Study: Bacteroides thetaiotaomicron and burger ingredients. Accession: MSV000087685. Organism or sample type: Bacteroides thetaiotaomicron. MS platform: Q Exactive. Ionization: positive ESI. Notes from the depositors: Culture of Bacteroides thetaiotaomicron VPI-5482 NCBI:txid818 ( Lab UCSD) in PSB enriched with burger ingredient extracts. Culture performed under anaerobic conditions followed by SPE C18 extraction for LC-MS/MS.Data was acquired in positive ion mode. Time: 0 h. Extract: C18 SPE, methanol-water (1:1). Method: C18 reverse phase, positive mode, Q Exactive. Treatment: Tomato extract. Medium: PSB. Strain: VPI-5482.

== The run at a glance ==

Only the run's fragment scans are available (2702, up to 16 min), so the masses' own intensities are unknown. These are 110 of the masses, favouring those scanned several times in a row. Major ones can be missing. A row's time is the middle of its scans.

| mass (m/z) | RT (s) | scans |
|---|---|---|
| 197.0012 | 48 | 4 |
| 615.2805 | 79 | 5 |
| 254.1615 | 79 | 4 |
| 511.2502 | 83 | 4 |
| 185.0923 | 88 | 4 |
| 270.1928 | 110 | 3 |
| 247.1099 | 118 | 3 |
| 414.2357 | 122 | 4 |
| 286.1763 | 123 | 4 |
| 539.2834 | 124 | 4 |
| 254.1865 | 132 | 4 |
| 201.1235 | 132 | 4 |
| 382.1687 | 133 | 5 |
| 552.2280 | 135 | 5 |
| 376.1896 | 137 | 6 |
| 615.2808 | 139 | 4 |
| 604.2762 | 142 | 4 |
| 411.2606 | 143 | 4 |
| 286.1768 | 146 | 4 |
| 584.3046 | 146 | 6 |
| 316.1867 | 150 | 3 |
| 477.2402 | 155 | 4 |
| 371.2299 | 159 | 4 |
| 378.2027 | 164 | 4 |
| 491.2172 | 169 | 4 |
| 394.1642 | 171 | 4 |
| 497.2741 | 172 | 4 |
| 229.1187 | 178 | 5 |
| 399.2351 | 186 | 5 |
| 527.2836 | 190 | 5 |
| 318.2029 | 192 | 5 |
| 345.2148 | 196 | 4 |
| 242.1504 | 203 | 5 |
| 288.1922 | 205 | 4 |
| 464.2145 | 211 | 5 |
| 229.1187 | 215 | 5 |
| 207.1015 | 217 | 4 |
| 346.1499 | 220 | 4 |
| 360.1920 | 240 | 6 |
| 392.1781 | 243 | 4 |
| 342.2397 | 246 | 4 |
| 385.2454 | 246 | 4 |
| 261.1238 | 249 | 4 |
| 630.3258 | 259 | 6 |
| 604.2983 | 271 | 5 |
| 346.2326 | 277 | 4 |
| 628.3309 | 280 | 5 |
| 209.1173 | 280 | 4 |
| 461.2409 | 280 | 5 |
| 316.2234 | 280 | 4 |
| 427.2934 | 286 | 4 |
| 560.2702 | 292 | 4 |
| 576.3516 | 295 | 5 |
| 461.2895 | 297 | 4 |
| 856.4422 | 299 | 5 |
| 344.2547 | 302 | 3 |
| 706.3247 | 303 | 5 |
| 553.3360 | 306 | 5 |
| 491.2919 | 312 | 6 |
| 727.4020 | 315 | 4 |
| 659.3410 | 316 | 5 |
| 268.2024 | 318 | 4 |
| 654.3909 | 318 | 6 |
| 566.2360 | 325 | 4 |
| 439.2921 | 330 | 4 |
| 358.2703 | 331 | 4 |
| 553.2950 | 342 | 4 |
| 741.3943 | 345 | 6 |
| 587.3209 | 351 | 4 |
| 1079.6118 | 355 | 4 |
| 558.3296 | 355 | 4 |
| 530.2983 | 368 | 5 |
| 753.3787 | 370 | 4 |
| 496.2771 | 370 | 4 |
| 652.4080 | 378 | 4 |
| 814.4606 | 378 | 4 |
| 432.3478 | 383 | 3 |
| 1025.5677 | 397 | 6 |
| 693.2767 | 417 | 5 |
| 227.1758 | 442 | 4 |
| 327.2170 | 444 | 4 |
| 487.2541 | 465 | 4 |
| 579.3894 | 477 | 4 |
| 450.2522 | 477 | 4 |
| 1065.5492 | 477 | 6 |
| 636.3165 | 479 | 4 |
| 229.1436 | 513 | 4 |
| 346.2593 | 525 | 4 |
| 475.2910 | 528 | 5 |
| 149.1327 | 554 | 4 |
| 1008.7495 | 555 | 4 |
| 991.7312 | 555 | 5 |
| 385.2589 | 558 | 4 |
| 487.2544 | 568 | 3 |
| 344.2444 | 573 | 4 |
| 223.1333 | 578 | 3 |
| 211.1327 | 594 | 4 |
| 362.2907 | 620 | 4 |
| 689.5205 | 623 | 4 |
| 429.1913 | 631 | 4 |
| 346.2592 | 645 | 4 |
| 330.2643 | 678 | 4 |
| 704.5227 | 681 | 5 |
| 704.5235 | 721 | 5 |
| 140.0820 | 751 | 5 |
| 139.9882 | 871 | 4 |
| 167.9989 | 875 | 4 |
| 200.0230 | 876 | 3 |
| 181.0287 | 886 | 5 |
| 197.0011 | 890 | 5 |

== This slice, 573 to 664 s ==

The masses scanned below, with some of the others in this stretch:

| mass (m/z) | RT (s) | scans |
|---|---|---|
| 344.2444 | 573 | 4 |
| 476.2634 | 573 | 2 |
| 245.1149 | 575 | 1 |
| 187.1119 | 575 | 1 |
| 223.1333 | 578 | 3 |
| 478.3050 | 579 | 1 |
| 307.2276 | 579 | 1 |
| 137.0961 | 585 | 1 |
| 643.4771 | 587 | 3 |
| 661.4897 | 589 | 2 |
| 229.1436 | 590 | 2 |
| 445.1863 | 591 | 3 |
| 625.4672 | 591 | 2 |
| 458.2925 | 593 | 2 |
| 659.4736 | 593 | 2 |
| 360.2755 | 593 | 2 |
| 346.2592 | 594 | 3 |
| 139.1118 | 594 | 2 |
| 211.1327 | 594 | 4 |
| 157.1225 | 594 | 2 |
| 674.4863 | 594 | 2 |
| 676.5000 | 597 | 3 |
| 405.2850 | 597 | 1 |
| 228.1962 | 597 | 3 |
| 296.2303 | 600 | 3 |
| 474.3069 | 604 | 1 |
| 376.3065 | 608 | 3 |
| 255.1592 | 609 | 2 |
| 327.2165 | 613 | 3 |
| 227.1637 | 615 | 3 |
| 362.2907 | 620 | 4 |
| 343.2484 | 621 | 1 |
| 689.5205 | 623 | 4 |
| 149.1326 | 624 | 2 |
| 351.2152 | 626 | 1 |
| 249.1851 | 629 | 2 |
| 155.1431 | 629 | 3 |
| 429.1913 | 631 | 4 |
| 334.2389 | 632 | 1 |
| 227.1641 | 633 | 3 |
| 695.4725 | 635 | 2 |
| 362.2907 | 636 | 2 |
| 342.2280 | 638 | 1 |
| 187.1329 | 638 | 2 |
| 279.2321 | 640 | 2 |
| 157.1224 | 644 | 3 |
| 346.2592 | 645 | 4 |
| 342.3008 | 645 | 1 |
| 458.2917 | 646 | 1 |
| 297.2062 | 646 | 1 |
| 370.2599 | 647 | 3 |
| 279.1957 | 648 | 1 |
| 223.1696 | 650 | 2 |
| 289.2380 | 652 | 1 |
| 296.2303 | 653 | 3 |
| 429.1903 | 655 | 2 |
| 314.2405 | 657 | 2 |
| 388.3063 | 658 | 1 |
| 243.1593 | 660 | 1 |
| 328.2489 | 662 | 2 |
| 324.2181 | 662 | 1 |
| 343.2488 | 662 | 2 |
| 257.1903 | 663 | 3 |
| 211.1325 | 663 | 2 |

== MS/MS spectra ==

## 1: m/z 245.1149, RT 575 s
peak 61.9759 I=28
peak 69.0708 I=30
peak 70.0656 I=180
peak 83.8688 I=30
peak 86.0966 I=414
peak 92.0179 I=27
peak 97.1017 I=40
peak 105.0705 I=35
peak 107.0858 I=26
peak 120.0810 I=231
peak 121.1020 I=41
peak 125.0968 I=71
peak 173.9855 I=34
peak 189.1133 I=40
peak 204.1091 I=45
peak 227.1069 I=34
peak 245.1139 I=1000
The ion is best explained as C11H13N6O+.
Peaks:
245.1139: precursor
189.1133: C10H13N4+
120.0810: C8H10N+
70.0656: C4H8N+
69.0708: C5H9+

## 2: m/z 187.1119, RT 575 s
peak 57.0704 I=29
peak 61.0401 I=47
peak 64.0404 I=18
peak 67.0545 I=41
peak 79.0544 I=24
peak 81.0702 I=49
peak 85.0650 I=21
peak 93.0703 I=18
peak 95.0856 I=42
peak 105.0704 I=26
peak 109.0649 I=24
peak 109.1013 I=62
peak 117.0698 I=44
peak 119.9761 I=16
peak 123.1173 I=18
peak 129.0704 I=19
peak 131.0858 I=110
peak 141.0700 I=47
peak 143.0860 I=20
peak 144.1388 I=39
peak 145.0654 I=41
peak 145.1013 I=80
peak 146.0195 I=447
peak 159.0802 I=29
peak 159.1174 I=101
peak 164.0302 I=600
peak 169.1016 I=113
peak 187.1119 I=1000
Best ion formula, uncertain: C13H15O+.

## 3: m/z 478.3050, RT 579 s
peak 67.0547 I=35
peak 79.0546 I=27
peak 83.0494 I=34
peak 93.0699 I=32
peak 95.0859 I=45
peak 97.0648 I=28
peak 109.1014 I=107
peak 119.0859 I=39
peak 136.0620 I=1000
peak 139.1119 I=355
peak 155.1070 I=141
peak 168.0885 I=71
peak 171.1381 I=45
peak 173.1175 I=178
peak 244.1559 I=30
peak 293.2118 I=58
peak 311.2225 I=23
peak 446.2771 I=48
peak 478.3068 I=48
Small ions: 173.1175 C9H17O3+, 168.0885 C6H10N5O+, 155.1070 C9H15O2+, 139.1119 C9H15O+, 136.0620 C5H6N5+, 109.1014 C8H13+. Commonly read as 136.0620 (protonated adenine), though other structures fit. Formula: undetermined. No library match.

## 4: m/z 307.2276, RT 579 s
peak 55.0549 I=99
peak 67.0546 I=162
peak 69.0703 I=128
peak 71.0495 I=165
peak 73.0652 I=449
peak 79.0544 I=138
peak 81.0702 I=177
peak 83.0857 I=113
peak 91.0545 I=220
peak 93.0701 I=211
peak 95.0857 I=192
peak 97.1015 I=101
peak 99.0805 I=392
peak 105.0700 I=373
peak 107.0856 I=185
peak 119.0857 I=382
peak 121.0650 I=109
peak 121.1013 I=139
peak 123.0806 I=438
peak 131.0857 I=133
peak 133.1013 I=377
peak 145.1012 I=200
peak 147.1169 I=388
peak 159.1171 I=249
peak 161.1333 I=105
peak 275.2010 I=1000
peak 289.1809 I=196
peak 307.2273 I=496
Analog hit: FA 18:3;O2 | [M+H-H2O]+ | delta +14.0157 | +CH2. (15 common, 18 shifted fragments) Ion formula C19H31O3+. The link is tentative.
Peaks:
307.2273: precursor
275.2010: C18H27O2+
161.1333: C12H17+
159.1171: C12H15+
147.1169: C11H15+
145.1012: C11H13+
133.1013: C10H13+
131.0857: C10H11+
123.0806: C8H11O+
121.1013: C9H13+
121.0650: C8H9O+
119.0857: C9H11+
107.0856: C8H11+
105.0700: C8H9+
99.0805: C6H11O+
97.1015: C7H13+
95.0857: C7H11+
93.0701: C7H9+
91.0545: C7H7+
83.0857: C6H11+
81.0702: C6H9+
79.0544: C6H7+
71.0495: C4H7O+
69.0703: C5H9+
67.0546: C5H7+
55.0549: C4H7+

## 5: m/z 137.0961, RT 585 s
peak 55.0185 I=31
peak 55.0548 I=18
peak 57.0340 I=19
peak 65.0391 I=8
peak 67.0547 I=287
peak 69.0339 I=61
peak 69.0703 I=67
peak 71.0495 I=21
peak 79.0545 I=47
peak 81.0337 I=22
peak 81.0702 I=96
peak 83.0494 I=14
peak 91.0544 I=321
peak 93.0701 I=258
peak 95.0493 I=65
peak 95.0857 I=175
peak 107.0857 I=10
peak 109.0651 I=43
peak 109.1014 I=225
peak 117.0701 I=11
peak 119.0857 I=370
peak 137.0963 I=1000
Composition C9H13O+; not identified further.
Peaks:
137.0963: precursor
119.0857: C9H11+
109.1014: C8H13+
109.0651: C7H9O+
95.0857: C7H11+
95.0493: C6H7O+
93.0701: C7H9+
91.0544: C7H7+
81.0702: C6H9+
81.0337: C5H5O+
79.0545: C6H7+
71.0495: C4H7O+
69.0703: C5H9+
69.0339: C4H5O+
67.0547: C5H7+
57.0340: C3H5O+
55.0548: C4H7+
55.0185: C3H3O+

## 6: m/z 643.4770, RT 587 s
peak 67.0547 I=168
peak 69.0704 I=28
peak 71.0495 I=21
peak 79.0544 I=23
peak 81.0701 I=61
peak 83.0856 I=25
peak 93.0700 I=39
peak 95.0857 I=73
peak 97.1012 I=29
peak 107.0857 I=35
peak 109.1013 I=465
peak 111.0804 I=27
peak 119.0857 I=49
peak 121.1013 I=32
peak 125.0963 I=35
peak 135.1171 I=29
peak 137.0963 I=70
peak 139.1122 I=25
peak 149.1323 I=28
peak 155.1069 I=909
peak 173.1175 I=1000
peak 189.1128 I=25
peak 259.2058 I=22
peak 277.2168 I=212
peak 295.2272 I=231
Small ions: 173.1175 C9H17O3+, 155.1069 C9H15O2+, 137.0963 C9H13O+, 109.1013 C8H13+, 95.0857 C7H11+, 81.0701 C6H9+, 67.0547 C5H7+. Ranked ion formulas (unconfirmed): C36H67O9+, score 0.29. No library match.

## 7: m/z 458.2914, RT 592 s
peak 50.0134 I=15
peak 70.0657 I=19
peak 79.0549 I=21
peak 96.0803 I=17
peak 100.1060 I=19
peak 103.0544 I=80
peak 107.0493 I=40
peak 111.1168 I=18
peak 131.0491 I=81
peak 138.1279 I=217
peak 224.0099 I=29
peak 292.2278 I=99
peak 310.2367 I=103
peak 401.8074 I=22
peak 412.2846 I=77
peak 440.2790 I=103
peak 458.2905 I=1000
Composition C27H40NO5+; not identified further.
Peaks:
458.2905: precursor
440.2790: C27H38NO4+
412.2846: C26H38NO3+
292.2278: C18H30NO2+
138.1279: C9H16N+
131.0491: C9H7O+
111.1168: C8H15+
107.0493: C7H7O+
103.0544: C8H7+
96.0803: C6H10N+
79.0549: C6H7+
70.0657: C4H8N+

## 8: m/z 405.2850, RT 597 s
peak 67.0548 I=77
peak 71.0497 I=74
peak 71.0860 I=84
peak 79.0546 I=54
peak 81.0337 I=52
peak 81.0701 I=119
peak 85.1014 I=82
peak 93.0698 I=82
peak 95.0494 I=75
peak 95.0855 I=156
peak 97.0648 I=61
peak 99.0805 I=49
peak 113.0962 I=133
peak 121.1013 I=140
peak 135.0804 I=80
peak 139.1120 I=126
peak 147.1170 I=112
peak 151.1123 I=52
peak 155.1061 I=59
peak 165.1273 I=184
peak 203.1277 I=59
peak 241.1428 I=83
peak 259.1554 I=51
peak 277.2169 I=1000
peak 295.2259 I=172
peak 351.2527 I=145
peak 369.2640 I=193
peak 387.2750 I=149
A weak lead: MG 18:1;O3, C21H40O7, [M+H]+.
Peaks:
387.2750: C21H39O6+
369.2640: C21H37O5+
351.2527: C21H35O4+
277.2169: C18H29O2+
203.1277: C10H19O4+
165.1273: C11H17O+
155.1061: C9H15O2+
151.1123: C10H15O+
147.1170: C11H15+
139.1120: C9H15O+
135.0804: C9H11O+
121.1013: C9H13+
113.0962: C7H13O+
99.0805: C6H11O+
97.0648: C6H9O+
95.0855: C7H11+
95.0494: C6H7O+
93.0698: C7H9+
85.1014: C6H13+
81.0701: C6H9+
81.0337: C5H5O+
79.0546: C6H7+
71.0860: C5H11+
71.0497: C4H7O+
67.0548: C5H7+

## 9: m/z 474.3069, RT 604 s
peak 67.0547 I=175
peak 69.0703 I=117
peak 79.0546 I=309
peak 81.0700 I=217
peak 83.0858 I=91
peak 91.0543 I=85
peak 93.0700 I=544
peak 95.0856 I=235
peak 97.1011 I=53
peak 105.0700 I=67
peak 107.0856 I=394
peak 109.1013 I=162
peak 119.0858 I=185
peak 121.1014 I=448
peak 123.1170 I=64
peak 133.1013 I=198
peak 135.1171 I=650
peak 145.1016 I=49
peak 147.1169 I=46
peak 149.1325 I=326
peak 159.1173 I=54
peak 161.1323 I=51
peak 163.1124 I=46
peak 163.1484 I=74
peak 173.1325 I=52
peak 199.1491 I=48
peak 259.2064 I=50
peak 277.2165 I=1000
Ion C24H44NO8+, likely [M+NH4]+ of C24H40O8; structure open.
Peaks:
277.2165: C18H29O2+
259.2064: C18H27O+
199.1491: C15H19+
173.1325: C13H17+
163.1484: C12H19+
163.1124: C11H15O+
161.1323: C12H17+
159.1173: C12H15+
149.1325: C11H17+
147.1169: C11H15+
145.1016: C11H13+
135.1171: C10H15+
133.1013: C10H13+
123.1170: C9H15+
121.1014: C9H13+
119.0858: C9H11+
109.1013: C8H13+
107.0856: C8H11+
105.0700: C8H9+
97.1011: C7H13+
95.0856: C7H11+
93.0700: C7H9+
91.0543: C7H7+
83.0858: C6H11+
81.0700: C6H9+
79.0546: C6H7+
69.0703: C5H9+
67.0547: C5H7+

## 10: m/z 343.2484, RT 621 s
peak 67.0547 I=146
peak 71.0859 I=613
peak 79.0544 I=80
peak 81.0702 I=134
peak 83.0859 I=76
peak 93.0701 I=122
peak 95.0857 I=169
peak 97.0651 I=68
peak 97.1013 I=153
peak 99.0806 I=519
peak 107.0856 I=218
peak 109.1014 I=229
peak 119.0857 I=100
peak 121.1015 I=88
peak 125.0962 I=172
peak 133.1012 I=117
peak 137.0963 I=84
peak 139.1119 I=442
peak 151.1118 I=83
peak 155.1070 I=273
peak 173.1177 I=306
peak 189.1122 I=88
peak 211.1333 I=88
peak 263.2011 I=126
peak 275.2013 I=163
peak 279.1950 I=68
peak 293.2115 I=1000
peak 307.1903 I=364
Ion C19H35O5+, likely [M+H]+ of C19H34O5; structure open. Likely class: Fatty Acyls.
Peaks:
293.2115: C18H29O3+
279.1950: C17H27O3+
275.2013: C18H27O2+
263.2011: C17H27O2+
211.1333: C12H19O3+
189.1122: C9H17O4+
173.1177: C9H17O3+
155.1070: C9H15O2+
151.1118: C10H15O+
139.1119: C9H15O+
137.0963: C9H13O+
133.1012: C10H13+
125.0962: C8H13O+
121.1015: C9H13+
119.0857: C9H11+
109.1014: C8H13+
107.0856: C8H11+
99.0806: C6H11O+
97.1013: C7H13+
97.0651: C6H9O+
95.0857: C7H11+
93.0701: C7H9+
83.0859: C6H11+
81.0702: C6H9+
79.0544: C6H7+
71.0859: C5H11+
67.0547: C5H7+

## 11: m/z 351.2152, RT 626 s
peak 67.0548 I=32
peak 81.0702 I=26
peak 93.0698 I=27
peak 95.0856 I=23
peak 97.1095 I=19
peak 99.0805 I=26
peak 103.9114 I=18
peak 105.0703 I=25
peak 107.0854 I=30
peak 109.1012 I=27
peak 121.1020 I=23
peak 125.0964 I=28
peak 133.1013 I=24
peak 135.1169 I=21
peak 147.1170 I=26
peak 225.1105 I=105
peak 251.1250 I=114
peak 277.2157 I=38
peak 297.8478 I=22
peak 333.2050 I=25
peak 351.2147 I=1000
Ion C18H32NaO5+, likely [M+Na]+ of C18H32O5; structure open. Likely class: Fatty Acyls. This scan alone may not settle the call.
Peaks:
351.2147: precursor
333.2050: C18H30NaO4+
277.2157: C18H29O2+
251.1250: C12H20NaO4+
225.1105: C10H18NaO4+
147.1170: C11H15+
135.1169: C10H15+
133.1013: C10H13+
125.0964: C8H13O+
121.1020: C9H13+
109.1012: C8H13+
107.0854: C8H11+
105.0703: C8H9+
99.0805: C6H11O+
95.0856: C7H11+
93.0698: C7H9+
81.0702: C6H9+
67.0548: C5H7+

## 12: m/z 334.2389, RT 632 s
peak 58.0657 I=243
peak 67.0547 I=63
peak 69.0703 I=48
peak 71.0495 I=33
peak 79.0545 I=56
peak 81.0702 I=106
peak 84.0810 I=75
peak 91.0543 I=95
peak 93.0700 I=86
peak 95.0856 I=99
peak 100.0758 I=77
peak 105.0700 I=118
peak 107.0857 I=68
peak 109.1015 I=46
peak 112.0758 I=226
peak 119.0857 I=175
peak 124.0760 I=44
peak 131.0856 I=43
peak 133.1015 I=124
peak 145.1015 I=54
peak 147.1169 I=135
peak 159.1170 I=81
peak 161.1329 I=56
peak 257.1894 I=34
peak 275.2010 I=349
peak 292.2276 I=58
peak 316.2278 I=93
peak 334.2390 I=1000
Best ion formula, uncertain: C20H32NO3+.
Peaks:
334.2390: precursor
316.2278: C20H30NO2+
292.2276: C18H30NO2+
275.2010: C18H27O2+
257.1894: C18H25O+
161.1329: C12H17+
159.1170: C12H15+
147.1169: C11H15+
145.1015: C11H13+
133.1015: C10H13+
131.0856: C10H11+
124.0760: C7H10NO+
119.0857: C9H11+
112.0758: C6H10NO+
109.1015: C8H13+
107.0857: C8H11+
105.0700: C8H9+
100.0758: C5H10NO+
95.0856: C7H11+
93.0700: C7H9+
91.0543: C7H7+
84.0810: C5H10N+
81.0702: C6H9+
79.0545: C6H7+
71.0495: C4H7O+
69.0703: C5H9+
67.0547: C5H7+
58.0657: C3H8N+

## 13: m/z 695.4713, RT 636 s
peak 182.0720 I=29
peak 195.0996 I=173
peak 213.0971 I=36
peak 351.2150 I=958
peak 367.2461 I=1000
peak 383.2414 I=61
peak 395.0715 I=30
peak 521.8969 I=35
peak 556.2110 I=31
Ranked ion formulas (unconfirmed): C37H68NaO10+, score 0.37. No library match.

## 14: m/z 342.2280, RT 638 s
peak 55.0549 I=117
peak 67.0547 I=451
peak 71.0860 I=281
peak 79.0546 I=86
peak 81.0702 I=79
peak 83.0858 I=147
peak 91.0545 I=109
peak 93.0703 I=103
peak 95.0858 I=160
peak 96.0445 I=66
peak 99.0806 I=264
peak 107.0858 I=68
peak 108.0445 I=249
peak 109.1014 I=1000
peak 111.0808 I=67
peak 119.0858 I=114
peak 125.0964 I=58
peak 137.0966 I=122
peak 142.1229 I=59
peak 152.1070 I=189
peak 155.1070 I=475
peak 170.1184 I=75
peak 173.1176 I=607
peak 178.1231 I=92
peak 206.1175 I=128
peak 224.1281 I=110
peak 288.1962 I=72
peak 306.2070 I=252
Ion C18H32NO5+, likely [M+H]+ of C18H31NO5; structure open. Likely class: Fatty Acyls.
Peaks:
306.2070: C18H28NO3+
288.1962: C18H26NO2+
224.1281: C12H18NO3+
178.1231: C11H16NO+
173.1176: C9H17O3+
170.1184: C9H16NO2+
155.1070: C9H15O2+
152.1070: C9H14NO+
142.1229: C8H16NO+
137.0966: C9H13O+
125.0964: C8H13O+
119.0858: C9H11+
111.0808: C7H11O+
109.1014: C8H13+
108.0445: C6H6NO+
107.0858: C8H11+
99.0806: C6H11O+
96.0445: C5H6NO+
95.0858: C7H11+
93.0703: C7H9+
91.0545: C7H7+
83.0858: C6H11+
81.0702: C6H9+
79.0546: C6H7+
71.0860: C5H11+
67.0547: C5H7+
55.0549: C4H7+

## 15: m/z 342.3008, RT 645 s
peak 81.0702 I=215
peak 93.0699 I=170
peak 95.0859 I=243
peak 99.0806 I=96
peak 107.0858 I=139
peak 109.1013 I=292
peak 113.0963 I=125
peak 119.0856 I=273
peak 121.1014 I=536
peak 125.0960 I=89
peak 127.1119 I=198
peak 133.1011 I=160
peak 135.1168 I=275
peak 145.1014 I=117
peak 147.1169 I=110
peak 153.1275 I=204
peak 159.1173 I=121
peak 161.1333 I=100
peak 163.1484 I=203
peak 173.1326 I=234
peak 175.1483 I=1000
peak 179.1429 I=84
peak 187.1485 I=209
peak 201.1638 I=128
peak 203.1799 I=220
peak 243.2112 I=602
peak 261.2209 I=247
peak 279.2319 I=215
Best ion formula, uncertain: C20H40NO3+.
Peaks:
279.2319: C18H31O2+
261.2209: C18H29O+
243.2112: C18H27+
187.1485: C14H19+
179.1429: C12H19O+
175.1483: C13H19+
173.1326: C13H17+
163.1484: C12H19+
161.1333: C12H17+
159.1173: C12H15+
153.1275: C10H17O+
147.1169: C11H15+
145.1014: C11H13+
135.1168: C10H15+
133.1011: C10H13+
127.1119: C8H15O+
125.0960: C8H13O+
121.1014: C9H13+
119.0856: C9H11+
113.0963: C7H13O+
109.1013: C8H13+
107.0858: C8H11+
99.0806: C6H11O+
95.0859: C7H11+
93.0699: C7H9+
81.0702: C6H9+

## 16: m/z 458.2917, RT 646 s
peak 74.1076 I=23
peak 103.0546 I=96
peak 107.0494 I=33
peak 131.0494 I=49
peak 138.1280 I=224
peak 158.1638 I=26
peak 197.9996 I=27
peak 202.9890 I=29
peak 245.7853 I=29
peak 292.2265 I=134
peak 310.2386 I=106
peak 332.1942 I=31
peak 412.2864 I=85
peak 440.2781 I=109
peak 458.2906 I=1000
Composition C27H40NO5+; not identified further.
Peaks:
458.2906: precursor
412.2864: C26H38NO3+
310.2386: C18H32NO3+
292.2265: C18H30NO2+
138.1280: C9H16N+
131.0494: C9H7O+
107.0494: C7H7O+
103.0546: C8H7+

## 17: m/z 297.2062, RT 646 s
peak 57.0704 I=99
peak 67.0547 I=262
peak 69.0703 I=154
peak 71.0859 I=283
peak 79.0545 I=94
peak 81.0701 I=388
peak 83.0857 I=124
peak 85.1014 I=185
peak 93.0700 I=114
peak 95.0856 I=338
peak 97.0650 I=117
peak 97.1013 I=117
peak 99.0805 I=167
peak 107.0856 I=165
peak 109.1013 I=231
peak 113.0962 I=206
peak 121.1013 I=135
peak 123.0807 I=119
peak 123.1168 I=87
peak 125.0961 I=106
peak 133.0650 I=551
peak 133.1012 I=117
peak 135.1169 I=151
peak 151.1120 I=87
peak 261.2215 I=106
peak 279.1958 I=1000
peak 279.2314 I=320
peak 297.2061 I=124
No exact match. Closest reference: FA 18:3;O ([M+H]+ 295.2268), shifted by +1.9793 (+O -CH2). 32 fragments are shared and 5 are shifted. Ion C17H29O4+, neutral C17H28O4. The formula is firmer than the structure.
Peaks:
297.2061: precursor
279.1958: C17H27O3+
151.1120: C10H15O+
135.1169: C10H15+
133.1012: C10H13+
133.0650: C9H9O+
125.0961: C8H13O+
123.1168: C9H15+
123.0807: C8H11O+
121.1013: C9H13+
113.0962: C7H13O+
109.1013: C8H13+
107.0856: C8H11+
99.0805: C6H11O+
97.1013: C7H13+
97.0650: C6H9O+
95.0856: C7H11+
93.0700: C7H9+
85.1014: C6H13+
83.0857: C6H11+
81.0701: C6H9+
79.0545: C6H7+
71.0859: C5H11+
69.0703: C5H9+
67.0547: C5H7+
57.0704: C4H9+

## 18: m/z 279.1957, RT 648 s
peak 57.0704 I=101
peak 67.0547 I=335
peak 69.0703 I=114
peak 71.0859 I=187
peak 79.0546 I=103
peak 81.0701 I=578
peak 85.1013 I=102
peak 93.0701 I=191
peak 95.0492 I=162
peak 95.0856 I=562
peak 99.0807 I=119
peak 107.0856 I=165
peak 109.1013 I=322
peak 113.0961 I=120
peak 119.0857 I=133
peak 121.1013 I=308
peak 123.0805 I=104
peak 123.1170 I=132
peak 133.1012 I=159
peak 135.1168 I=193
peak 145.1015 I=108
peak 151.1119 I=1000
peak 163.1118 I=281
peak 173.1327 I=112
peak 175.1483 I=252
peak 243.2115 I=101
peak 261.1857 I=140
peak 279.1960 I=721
Elutes with scan 17, and together they fit one molecule, C17H28O4, as [M+H]+ there and [M+H-H2O]+ here. The ion is then C17H27O3+.
Peaks:
279.1960: precursor
261.1857: C17H25O2+
163.1118: C11H15O+
151.1119: C10H15O+
145.1015: C11H13+
135.1168: C10H15+
133.1012: C10H13+
123.1170: C9H15+
123.0805: C8H11O+
121.1013: C9H13+
119.0857: C9H11+
113.0961: C7H13O+
109.1013: C8H13+
107.0856: C8H11+
99.0807: C6H11O+
95.0856: C7H11+
95.0492: C6H7O+
93.0701: C7H9+
85.1013: C6H13+
81.0701: C6H9+
79.0546: C6H7+
71.0859: C5H11+
69.0703: C5H9+
67.0547: C5H7+
57.0704: C4H9+

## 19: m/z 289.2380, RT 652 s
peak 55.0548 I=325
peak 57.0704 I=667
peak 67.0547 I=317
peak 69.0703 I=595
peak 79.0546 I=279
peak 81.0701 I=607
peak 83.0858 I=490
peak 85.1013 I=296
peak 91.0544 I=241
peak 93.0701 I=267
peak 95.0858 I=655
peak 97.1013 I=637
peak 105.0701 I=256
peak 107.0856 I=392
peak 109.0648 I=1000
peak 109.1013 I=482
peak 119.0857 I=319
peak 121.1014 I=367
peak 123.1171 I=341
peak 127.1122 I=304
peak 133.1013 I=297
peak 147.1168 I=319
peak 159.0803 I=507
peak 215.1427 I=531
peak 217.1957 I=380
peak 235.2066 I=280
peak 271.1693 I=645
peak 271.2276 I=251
Composition C16H33O4+; not identified further.
Peaks:
271.2276: C16H31O3+
235.2066: C16H27O+
217.1957: C16H25+
147.1168: C11H15+
133.1013: C10H13+
127.1122: C8H15O+
123.1171: C9H15+
121.1014: C9H13+
119.0857: C9H11+
109.1013: C8H13+
109.0648: C7H9O+
107.0856: C8H11+
105.0701: C8H9+
97.1013: C7H13+
95.0858: C7H11+
93.0701: C7H9+
91.0544: C7H7+
85.1013: C6H13+
83.0858: C6H11+
81.0701: C6H9+
79.0546: C6H7+
69.0703: C5H9+
67.0547: C5H7+
57.0704: C4H9+
55.0548: C4H7+

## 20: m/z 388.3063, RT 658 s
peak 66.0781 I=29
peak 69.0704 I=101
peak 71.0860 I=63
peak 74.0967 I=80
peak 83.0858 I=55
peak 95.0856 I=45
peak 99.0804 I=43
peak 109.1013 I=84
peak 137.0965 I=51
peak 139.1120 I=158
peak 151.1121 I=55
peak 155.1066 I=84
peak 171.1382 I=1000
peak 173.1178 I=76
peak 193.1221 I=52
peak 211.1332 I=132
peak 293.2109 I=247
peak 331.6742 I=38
Composition C21H42NO5+; not identified further.
Peaks:
293.2109: C18H29O3+
211.1332: C12H19O3+
193.1221: C12H17O2+
173.1178: C9H17O3+
171.1382: C10H19O2+
155.1066: C9H15O2+
151.1121: C10H15O+
139.1120: C9H15O+
137.0965: C9H13O+
109.1013: C8H13+
99.0804: C6H11O+
95.0856: C7H11+
83.0858: C6H11+
71.0860: C5H11+
69.0704: C5H9+

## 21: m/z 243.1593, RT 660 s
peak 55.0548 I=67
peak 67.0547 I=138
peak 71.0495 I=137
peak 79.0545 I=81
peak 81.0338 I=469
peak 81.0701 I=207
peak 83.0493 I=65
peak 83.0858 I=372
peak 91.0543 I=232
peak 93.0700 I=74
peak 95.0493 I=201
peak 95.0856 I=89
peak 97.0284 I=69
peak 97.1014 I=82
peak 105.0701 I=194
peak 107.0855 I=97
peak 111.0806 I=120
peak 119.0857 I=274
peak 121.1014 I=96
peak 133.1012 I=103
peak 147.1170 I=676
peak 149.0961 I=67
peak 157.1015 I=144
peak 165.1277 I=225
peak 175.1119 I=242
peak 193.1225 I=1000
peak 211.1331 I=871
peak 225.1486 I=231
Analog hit: methyl (2E,6E,10R)-10,11-dihydroxy-3,7,11-trimethyldodeca-2,6-dienoate | COC(=O)C=C(C)CCC=C(C)CCC(O)C(C)(C)O | [M+H]+ | delta -42.0470 | -C3H6. 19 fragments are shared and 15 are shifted. That gives C13H22O4 ([M+H]+). Treat the relationship as a lead only.
Peaks:
225.1486: C13H21O3+
211.1331: C12H19O3+
193.1225: C12H17O2+
175.1119: C12H15O+
165.1277: C11H17O+
157.1015: C12H13+
149.0961: C10H13O+
147.1170: C11H15+
133.1012: C10H13+
121.1014: C9H13+
119.0857: C9H11+
111.0806: C7H11O+
107.0855: C8H11+
105.0701: C8H9+
95.0856: C7H11+
95.0493: C6H7O+
93.0700: C7H9+
91.0543: C7H7+
83.0858: C6H11+
83.0493: C5H7O+
81.0701: C6H9+
81.0338: C5H5O+
79.0545: C6H7+
71.0495: C4H7O+
67.0547: C5H7+
55.0548: C4H7+

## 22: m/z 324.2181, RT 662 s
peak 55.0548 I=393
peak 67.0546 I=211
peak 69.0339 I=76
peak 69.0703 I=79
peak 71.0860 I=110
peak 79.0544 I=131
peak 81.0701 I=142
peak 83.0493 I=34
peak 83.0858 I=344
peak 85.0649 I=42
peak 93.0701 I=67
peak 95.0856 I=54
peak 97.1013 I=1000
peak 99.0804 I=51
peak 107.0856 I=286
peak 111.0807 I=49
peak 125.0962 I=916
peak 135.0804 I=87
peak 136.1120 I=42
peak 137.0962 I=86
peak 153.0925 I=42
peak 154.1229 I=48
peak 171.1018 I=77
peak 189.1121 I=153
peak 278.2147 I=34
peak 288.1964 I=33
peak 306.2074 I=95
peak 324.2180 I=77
Composition C18H30NO4+; not identified further. Likely class: Fatty Acyls.
Peaks:
324.2180: precursor
306.2074: C18H28NO3+
189.1121: C9H17O4+
171.1018: C9H15O3+
154.1229: C9H16NO+
137.0962: C9H13O+
136.1120: C9H14N+
135.0804: C9H11O+
125.0962: C8H13O+
111.0807: C7H11O+
107.0856: C8H11+
99.0804: C6H11O+
97.1013: C7H13+
95.0856: C7H11+
93.0701: C7H9+
85.0649: C5H9O+
83.0858: C6H11+
81.0701: C6H9+
79.0544: C6H7+
71.0860: C5H11+
69.0703: C5H9+
69.0339: C4H5O+
67.0546: C5H7+
55.0548: C4H7+

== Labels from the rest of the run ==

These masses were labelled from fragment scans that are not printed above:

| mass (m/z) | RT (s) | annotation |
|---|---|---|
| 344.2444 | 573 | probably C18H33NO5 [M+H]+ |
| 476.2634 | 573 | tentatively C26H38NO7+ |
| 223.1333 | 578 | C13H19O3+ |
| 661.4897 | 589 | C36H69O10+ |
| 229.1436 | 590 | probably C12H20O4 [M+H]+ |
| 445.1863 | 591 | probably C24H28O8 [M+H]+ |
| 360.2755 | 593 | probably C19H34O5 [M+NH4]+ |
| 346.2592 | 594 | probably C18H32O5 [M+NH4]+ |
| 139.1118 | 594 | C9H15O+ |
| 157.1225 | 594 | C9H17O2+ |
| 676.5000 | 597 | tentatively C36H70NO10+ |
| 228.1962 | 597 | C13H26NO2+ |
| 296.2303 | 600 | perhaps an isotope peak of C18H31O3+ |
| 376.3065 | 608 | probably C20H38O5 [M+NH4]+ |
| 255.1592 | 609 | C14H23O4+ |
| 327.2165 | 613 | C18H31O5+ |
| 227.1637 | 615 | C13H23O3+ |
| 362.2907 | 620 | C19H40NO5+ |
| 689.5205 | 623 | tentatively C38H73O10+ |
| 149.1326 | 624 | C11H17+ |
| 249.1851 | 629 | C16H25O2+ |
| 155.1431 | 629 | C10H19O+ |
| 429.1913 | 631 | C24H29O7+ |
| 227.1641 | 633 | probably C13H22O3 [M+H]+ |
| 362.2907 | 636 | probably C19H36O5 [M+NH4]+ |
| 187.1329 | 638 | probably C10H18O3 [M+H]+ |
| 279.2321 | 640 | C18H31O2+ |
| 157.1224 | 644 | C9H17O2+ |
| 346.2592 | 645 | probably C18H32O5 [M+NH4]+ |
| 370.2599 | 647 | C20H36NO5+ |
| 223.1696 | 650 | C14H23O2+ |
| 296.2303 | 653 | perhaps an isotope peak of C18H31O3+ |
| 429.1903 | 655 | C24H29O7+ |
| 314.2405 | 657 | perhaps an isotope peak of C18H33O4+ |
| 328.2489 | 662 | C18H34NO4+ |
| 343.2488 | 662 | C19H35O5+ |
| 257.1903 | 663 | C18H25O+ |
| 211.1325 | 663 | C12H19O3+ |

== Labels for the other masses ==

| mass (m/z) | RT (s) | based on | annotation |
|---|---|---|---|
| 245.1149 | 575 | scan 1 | C11H13N6O+ |
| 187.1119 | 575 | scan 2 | tentatively C13H15O+ |
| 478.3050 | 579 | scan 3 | unlabelled |
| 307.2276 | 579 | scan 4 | C19H31O3+ |
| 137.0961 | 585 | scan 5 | C9H13O+ |
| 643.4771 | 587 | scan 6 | unlabelled |
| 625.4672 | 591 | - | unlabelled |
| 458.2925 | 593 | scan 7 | C27H40NO5+ |
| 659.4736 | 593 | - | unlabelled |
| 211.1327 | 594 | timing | probably [M+H-H2O]+ of the molecule that gives 229.1436 (C12H20O4) |
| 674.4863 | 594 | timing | probably [2M+NH4]+ of the molecule that gives 346.2592 (C18H32O5) |
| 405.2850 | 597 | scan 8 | tentatively MG 18:1;O3, C21H40O7 [M+H]+ |
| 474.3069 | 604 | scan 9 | probably C24H40O8 [M+NH4]+ |
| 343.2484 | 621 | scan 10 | probably C19H34O5 [M+H]+ |
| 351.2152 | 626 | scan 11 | probably C18H32O5 [M+Na]+ |
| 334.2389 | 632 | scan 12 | tentatively C20H32NO3+ |
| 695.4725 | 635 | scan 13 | unlabelled |
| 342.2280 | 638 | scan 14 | probably C18H31NO5 [M+H]+ |
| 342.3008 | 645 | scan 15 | tentatively C20H40NO3+ |
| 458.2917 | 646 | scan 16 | C27H40NO5+ |
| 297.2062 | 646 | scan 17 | probably C17H28O4 [M+H]+ |
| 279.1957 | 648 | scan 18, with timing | probably [M+H-H2O]+ of the molecule that gives 297.2062 (C17H28O4) |
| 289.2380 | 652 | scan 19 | C16H33O4+ |
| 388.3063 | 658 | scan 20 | C21H42NO5+ |
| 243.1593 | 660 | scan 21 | probably C13H22O4 [M+H]+ |
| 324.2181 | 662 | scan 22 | C18H30NO4+ |

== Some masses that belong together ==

- At 590 s, 2 masses probably come from one molecule, C12H20O4: 229.1436 [M+H]+ and 211.1327 [M+H-H2O]+.
- At 594 s, 2 masses probably come from one molecule, C18H32O5: 346.2592 [M+NH4]+ and 674.4863 [2M+NH4]+.
- At 646 s, 2 masses probably come from one molecule, C17H28O4: 297.2062 [M+H]+ and 279.1957 [M+H-H2O]+.